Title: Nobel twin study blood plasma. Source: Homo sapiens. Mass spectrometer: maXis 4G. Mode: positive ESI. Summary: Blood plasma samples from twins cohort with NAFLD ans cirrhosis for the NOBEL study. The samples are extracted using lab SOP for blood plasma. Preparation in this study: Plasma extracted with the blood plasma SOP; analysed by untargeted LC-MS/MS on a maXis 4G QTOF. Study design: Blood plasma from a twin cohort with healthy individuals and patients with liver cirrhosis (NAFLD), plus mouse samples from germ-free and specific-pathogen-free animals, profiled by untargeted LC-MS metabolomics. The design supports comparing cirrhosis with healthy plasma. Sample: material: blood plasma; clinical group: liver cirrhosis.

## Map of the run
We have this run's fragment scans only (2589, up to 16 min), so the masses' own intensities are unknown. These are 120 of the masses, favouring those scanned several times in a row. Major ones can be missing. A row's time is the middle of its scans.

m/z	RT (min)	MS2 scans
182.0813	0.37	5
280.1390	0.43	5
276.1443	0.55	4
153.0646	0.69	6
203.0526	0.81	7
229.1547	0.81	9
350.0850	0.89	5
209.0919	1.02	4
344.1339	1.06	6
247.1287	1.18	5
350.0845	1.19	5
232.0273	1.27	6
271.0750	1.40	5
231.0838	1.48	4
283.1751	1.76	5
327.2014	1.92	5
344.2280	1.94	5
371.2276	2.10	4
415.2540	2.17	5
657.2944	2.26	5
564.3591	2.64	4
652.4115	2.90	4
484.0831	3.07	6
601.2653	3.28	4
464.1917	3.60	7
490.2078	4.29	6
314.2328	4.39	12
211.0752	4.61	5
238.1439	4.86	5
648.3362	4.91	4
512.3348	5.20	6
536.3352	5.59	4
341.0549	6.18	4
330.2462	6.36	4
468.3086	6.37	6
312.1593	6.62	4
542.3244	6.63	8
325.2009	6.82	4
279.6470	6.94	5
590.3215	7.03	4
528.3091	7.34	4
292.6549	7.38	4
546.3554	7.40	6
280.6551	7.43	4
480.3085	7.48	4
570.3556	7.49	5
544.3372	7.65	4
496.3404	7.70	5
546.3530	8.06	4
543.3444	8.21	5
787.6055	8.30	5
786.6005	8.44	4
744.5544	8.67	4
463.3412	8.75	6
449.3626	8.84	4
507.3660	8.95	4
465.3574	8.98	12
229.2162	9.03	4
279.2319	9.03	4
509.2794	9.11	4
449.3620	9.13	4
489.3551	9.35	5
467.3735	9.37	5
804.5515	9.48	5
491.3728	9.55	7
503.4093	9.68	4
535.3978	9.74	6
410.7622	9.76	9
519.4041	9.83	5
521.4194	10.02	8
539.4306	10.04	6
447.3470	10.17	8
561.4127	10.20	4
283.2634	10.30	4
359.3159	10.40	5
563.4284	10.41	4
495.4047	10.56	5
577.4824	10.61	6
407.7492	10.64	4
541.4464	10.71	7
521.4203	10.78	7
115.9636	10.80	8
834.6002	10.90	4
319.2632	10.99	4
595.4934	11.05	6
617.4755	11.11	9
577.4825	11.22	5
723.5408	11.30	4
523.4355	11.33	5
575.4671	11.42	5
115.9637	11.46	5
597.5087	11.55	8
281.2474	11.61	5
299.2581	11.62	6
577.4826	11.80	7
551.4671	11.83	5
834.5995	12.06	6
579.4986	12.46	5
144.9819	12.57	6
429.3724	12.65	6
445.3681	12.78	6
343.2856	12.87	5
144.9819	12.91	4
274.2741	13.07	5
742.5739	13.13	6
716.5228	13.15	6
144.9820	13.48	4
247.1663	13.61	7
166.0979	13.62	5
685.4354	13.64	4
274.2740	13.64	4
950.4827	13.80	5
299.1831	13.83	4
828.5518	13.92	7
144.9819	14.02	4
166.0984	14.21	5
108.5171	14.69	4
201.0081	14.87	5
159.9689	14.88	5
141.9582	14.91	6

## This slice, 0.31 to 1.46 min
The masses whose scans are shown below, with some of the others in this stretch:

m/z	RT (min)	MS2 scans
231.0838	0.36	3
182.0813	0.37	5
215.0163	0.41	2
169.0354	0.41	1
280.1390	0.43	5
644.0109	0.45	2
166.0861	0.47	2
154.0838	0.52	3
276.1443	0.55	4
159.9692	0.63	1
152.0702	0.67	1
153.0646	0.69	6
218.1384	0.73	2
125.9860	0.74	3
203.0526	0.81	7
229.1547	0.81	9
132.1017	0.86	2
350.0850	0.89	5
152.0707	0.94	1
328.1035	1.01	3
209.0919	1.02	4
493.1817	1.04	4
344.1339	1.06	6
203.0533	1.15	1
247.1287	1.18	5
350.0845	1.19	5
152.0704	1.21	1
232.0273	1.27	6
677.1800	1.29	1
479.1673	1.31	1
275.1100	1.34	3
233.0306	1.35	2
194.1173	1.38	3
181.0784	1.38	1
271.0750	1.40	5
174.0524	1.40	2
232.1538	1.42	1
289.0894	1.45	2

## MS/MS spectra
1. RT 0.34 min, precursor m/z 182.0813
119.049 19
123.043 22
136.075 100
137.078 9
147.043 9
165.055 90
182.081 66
[M+H]+, C9H11NO3, NC(Cc1ccc(O)cc1)C(=O)O, Tyrosine [level 2]. Class: Organic acids and derivatives > Carboxylic acids and derivatives.
Annotated peaks: 182.081 C9H12NO3+ (precursor) | 165.055 C9H9O3+ | 147.043 C9H7O2+ | 136.075 C8H10NO+ | 123.043 C7H7O2+ | 119.049 C8H7O+

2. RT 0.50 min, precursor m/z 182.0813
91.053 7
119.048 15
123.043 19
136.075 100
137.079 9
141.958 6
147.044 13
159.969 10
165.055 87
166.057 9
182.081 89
[M+H]+ of Tyrosine (C9H11NO3); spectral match. NC(Cc1ccc(O)cc1)C(=O)O. (Organic acids and derivatives > Carboxylic acids and derivatives).
Annotated peaks: 182.081 C9H12NO3+ (precursor) | 165.055 C9H9O3+ | 147.044 C9H7O2+ | 136.075 C8H10NO+ | 123.043 C7H7O2+ | 91.053 C7H7+

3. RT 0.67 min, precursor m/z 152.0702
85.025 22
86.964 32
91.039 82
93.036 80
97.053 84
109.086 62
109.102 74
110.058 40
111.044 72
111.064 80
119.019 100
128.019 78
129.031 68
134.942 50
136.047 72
Fragments with one fitting formula: 111.044 C6H7O2+.

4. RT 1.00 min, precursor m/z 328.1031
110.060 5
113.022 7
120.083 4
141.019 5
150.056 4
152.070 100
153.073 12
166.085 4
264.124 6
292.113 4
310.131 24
Tentatively Acetaminophen glucuronide, CC(=O)Nc1ccc(OC2OC(C(=O)O)C(O)C(O)C2O)cc1 or a related isomer (C14H17NO8, [M+H]+). This scan alone may not settle the call. Estimated probability 0.52.
Annotated peaks: 166.085 C9H12NO2+ | 152.070 C8H10NO2+ | 113.022 C5H5O3+ | 110.060 C6H8NO+
Candidates for C14H17NO8 [M+H]+, with the chance of each: Acetaminophen glucuronide, CC(=O)Nc1ccc(OC2OC(C(=O)O)C(O)C(O)C2O)cc1: 0.32 | other: 0.68

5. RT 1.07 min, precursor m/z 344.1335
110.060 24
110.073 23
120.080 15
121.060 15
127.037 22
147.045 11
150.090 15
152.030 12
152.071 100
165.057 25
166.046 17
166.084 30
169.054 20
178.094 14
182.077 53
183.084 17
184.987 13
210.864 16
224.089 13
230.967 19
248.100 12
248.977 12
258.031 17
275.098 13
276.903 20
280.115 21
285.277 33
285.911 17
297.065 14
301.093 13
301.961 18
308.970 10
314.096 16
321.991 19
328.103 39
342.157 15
Tentative composition C15H22NO8+. This scan alone may not settle the call.

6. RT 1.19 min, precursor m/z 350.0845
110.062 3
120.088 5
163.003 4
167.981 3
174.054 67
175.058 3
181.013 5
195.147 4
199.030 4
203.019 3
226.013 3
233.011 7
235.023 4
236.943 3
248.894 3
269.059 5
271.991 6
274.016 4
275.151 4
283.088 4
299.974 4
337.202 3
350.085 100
Tentatively Acetaminophen glucuronide, CC(=O)Nc1ccc(OC2OC(C(=O)O)C(O)C(O)C2O)cc1 or a related isomer (C14H17NO8, [M+Na]+). Estimated probability 0.58. Class: Organooxygen compounds.
Annotated peaks: 350.085 C14H17NNaO8+ (precursor) | 235.023 C11H7O6+ | 203.019 C7H7O7+ | 181.013 C8H5O5+ | 174.054 C10H8NO2+

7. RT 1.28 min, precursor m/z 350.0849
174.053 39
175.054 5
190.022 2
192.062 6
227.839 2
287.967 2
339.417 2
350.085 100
The ion is C14H17NNaO8+. This scan alone may not settle the call.

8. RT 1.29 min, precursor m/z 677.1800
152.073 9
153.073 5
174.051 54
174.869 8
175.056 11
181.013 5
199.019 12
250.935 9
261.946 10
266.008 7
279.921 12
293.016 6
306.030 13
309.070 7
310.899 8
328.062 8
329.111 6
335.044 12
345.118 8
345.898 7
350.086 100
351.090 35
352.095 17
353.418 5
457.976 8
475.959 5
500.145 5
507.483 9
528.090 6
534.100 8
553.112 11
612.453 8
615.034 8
Tentatively Acetaminophen glucuronide, CC(=O)Nc1ccc(OC2OC(C(=O)O)C(O)C(O)C2O)cc1 or a related isomer (C14H17NO8, [2M+Na]+). Estimated probability 0.69. Class: Organooxygen compounds. This ion alone may not settle the call.
Annotated peaks: 350.086 C16H16NO8+ | 329.111 C15H18N2NaO5+ | 199.019 C3H7N2O8+ | 181.013 C8H5O5+ | 174.051 C8H9NNaO2+

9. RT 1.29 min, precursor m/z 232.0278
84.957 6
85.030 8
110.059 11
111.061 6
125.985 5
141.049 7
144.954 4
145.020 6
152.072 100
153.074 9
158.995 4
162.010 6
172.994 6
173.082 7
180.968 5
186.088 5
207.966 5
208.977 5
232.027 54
Tentative composition C8H10NO5S+.

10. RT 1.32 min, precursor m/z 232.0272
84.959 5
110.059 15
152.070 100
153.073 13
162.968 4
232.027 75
Tentatively Paracetamol sulfate, CC(=O)Nc1ccc(OS(=O)(=O)O)cc1 (C8H9NO5S, [M+H]+). This scan alone may not settle the call. Estimated probability 0.52.
Annotated peaks: 232.027 C8H10NO5S+ (precursor) | 162.968 C4H3O5S+ | 152.070 C8H10NO2+ | 110.059 C6H8NO+
Candidates for C8H9NO5S [M+H]+, with the chance of each: Paracetamol sulfate, CC(=O)Nc1ccc(OS(=O)(=O)O)cc1: 0.52 | other: 0.48

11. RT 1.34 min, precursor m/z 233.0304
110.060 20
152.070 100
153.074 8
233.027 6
Likely Paracetamol sulfate, CC(=O)Nc1ccc(OS(=O)(=O)O)cc1 (C8H9NO5S, [M+H]+). The selected precursor is its M+1 isotope peak. Estimated probability 0.81.

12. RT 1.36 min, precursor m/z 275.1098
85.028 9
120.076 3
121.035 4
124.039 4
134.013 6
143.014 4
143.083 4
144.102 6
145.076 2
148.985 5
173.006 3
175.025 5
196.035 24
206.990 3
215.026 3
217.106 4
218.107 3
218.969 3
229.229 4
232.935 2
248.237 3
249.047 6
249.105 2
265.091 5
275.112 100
Fragments with one fitting formula: 145.076 C9H9N2+, 144.102 C7H14NO2+, 124.039 C6H6NO2+, 85.028 C4H5O2+.

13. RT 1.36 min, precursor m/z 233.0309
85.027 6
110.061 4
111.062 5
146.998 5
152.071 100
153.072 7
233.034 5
Likely Paracetamol sulfate, CC(=O)Nc1ccc(OS(=O)(=O)O)cc1 (C8H9NO5S, [M+H]+). The selected precursor is its M+1 isotope peak. Estimated probability 0.82.

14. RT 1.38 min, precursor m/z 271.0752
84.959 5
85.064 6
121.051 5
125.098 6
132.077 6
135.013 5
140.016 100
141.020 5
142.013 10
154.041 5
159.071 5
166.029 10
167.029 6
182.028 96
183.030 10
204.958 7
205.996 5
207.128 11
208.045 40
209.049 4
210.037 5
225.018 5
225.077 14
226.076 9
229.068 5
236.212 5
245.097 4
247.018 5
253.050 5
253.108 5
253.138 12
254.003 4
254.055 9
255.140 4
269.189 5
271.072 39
The ion is C11H15N2O4S+. This scan alone may not settle the call.

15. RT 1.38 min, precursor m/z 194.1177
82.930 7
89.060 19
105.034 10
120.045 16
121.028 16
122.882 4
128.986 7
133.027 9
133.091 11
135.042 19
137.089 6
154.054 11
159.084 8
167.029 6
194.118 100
The ion is C11H16NO2+.

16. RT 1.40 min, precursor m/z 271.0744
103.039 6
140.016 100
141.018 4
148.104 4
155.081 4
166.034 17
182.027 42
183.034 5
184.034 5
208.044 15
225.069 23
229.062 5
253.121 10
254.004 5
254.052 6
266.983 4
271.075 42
Likely 3-(Cystein-S-yl)paracetamol, CC(=O)Nc1ccc(O)c(SCC(N)C(=O)O)c1 (C11H14N2O4S, [M+H]+). Estimated probability 0.73. Class: Carboxylic acids and derivatives.
Annotated peaks: 271.075 C11H15N2O4S+ (precursor) | 225.069 C10H13N2O2S+ | 182.027 C8H8NO2S+ (*Sc1cc(NC(C)=O)ccc1O) | 155.081 C7H11N2O2+ | 140.016 C6H6NOS+ | 103.039 C4H7O3+
Candidates for C11H14N2O4S [M+H]+, with the chance of each: 3-(Cystein-S-yl)paracetamol, CC(=O)Nc1ccc(O)c(SCC(N)C(=O)O)c1: 0.73 | other: 0.27

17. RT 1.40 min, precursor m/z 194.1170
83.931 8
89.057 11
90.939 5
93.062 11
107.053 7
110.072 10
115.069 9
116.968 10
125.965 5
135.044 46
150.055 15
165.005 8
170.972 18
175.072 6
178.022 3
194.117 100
The ion is C11H16NO2+. This scan alone may not settle the call.

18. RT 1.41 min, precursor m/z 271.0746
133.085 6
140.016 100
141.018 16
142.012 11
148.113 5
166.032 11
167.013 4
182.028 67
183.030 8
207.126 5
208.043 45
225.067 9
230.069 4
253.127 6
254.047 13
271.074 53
Likely formula C11H14N2O4S ([M+H]+, ion C11H15N2O4S+). This scan alone may not settle the call. Estimated probability 0.72.
Annotated peaks: 271.074 C11H15N2O4S+ (precursor) | 254.047 C11H12NO4S+ | 208.043 C10H10NO2S+ | 167.013 C3H7N2O4S+ | 166.032 C8H8NOS+ | 140.016 C6H6NOS+
Candidates for C11H14N2O4S [M+H]+, with the chance of each: 3-(Cystein-S-yl)paracetamol, CC(=O)Nc1ccc(O)c(SCC(N)C(=O)O)c1: 0.20 | CC(=O)Nc1ccc(SCC(N)C(=O)O)cc1O (in silico): 0.07 | CC(=O)Nc1ccc(O)cc1SCC(N)C(=O)O: 0.03 | other: 0.70

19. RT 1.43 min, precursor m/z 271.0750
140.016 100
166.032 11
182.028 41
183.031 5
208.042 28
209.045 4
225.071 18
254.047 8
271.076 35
Likely 3-(Cystein-S-yl)paracetamol, CC(=O)Nc1ccc(O)c(SCC(N)C(=O)O)c1 (C11H14N2O4S, [M+H]+). Estimated probability 0.76. Class: Carboxylic acids and derivatives.
Annotated peaks: 271.076 C11H15N2O4S+ (precursor) | 254.047 C11H12NO4S+ | 208.042 C10H10NO2S+ | 166.032 C8H8NOS+ | 140.016 C6H6NOS+
Candidates for C11H14N2O4S [M+H]+, with the chance of each: 3-(Cystein-S-yl)paracetamol, CC(=O)Nc1ccc(O)c(SCC(N)C(=O)O)c1: 0.76 | other: 0.24

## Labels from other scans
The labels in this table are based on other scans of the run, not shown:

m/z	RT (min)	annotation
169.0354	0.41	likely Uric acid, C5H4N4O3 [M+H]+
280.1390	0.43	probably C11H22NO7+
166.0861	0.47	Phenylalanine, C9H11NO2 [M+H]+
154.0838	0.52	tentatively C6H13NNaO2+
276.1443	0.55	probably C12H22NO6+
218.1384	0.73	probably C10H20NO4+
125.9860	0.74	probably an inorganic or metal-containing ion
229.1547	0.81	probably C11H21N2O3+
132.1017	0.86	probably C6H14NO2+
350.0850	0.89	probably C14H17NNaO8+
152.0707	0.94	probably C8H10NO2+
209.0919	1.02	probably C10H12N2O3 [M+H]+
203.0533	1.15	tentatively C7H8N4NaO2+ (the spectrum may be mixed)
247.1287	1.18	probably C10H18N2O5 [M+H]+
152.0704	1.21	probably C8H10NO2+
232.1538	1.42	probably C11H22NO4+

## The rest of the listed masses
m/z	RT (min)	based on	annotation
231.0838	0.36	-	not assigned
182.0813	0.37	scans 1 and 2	putatively Tyrosine, C9H11NO3 [M+H]+
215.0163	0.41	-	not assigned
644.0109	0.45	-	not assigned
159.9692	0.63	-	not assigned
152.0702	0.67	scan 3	not assigned
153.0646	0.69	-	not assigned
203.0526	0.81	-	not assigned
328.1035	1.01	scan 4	tentatively Acetaminophen glucuronide or an isomer, C14H17NO8 [M+H]+
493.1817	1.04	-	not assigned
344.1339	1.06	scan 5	tentatively C15H22NO8+
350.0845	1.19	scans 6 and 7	tentatively Acetaminophen glucuronide or an isomer, C14H17NO8 [M+Na]+
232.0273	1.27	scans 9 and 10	tentatively Paracetamol sulfate, C8H9NO5S [M+H]+
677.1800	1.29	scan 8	tentatively Acetaminophen glucuronide or an isomer, C14H17NO8 [2M+Na]+
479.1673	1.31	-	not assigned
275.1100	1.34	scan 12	not assigned
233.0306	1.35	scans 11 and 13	perhaps an isotope peak of C8H10NO5S+
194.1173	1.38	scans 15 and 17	probably C11H16NO2+
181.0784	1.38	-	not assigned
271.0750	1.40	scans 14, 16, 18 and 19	likely 3-(Cystein-S-yl)paracetamol, C11H14N2O4S [M+H]+
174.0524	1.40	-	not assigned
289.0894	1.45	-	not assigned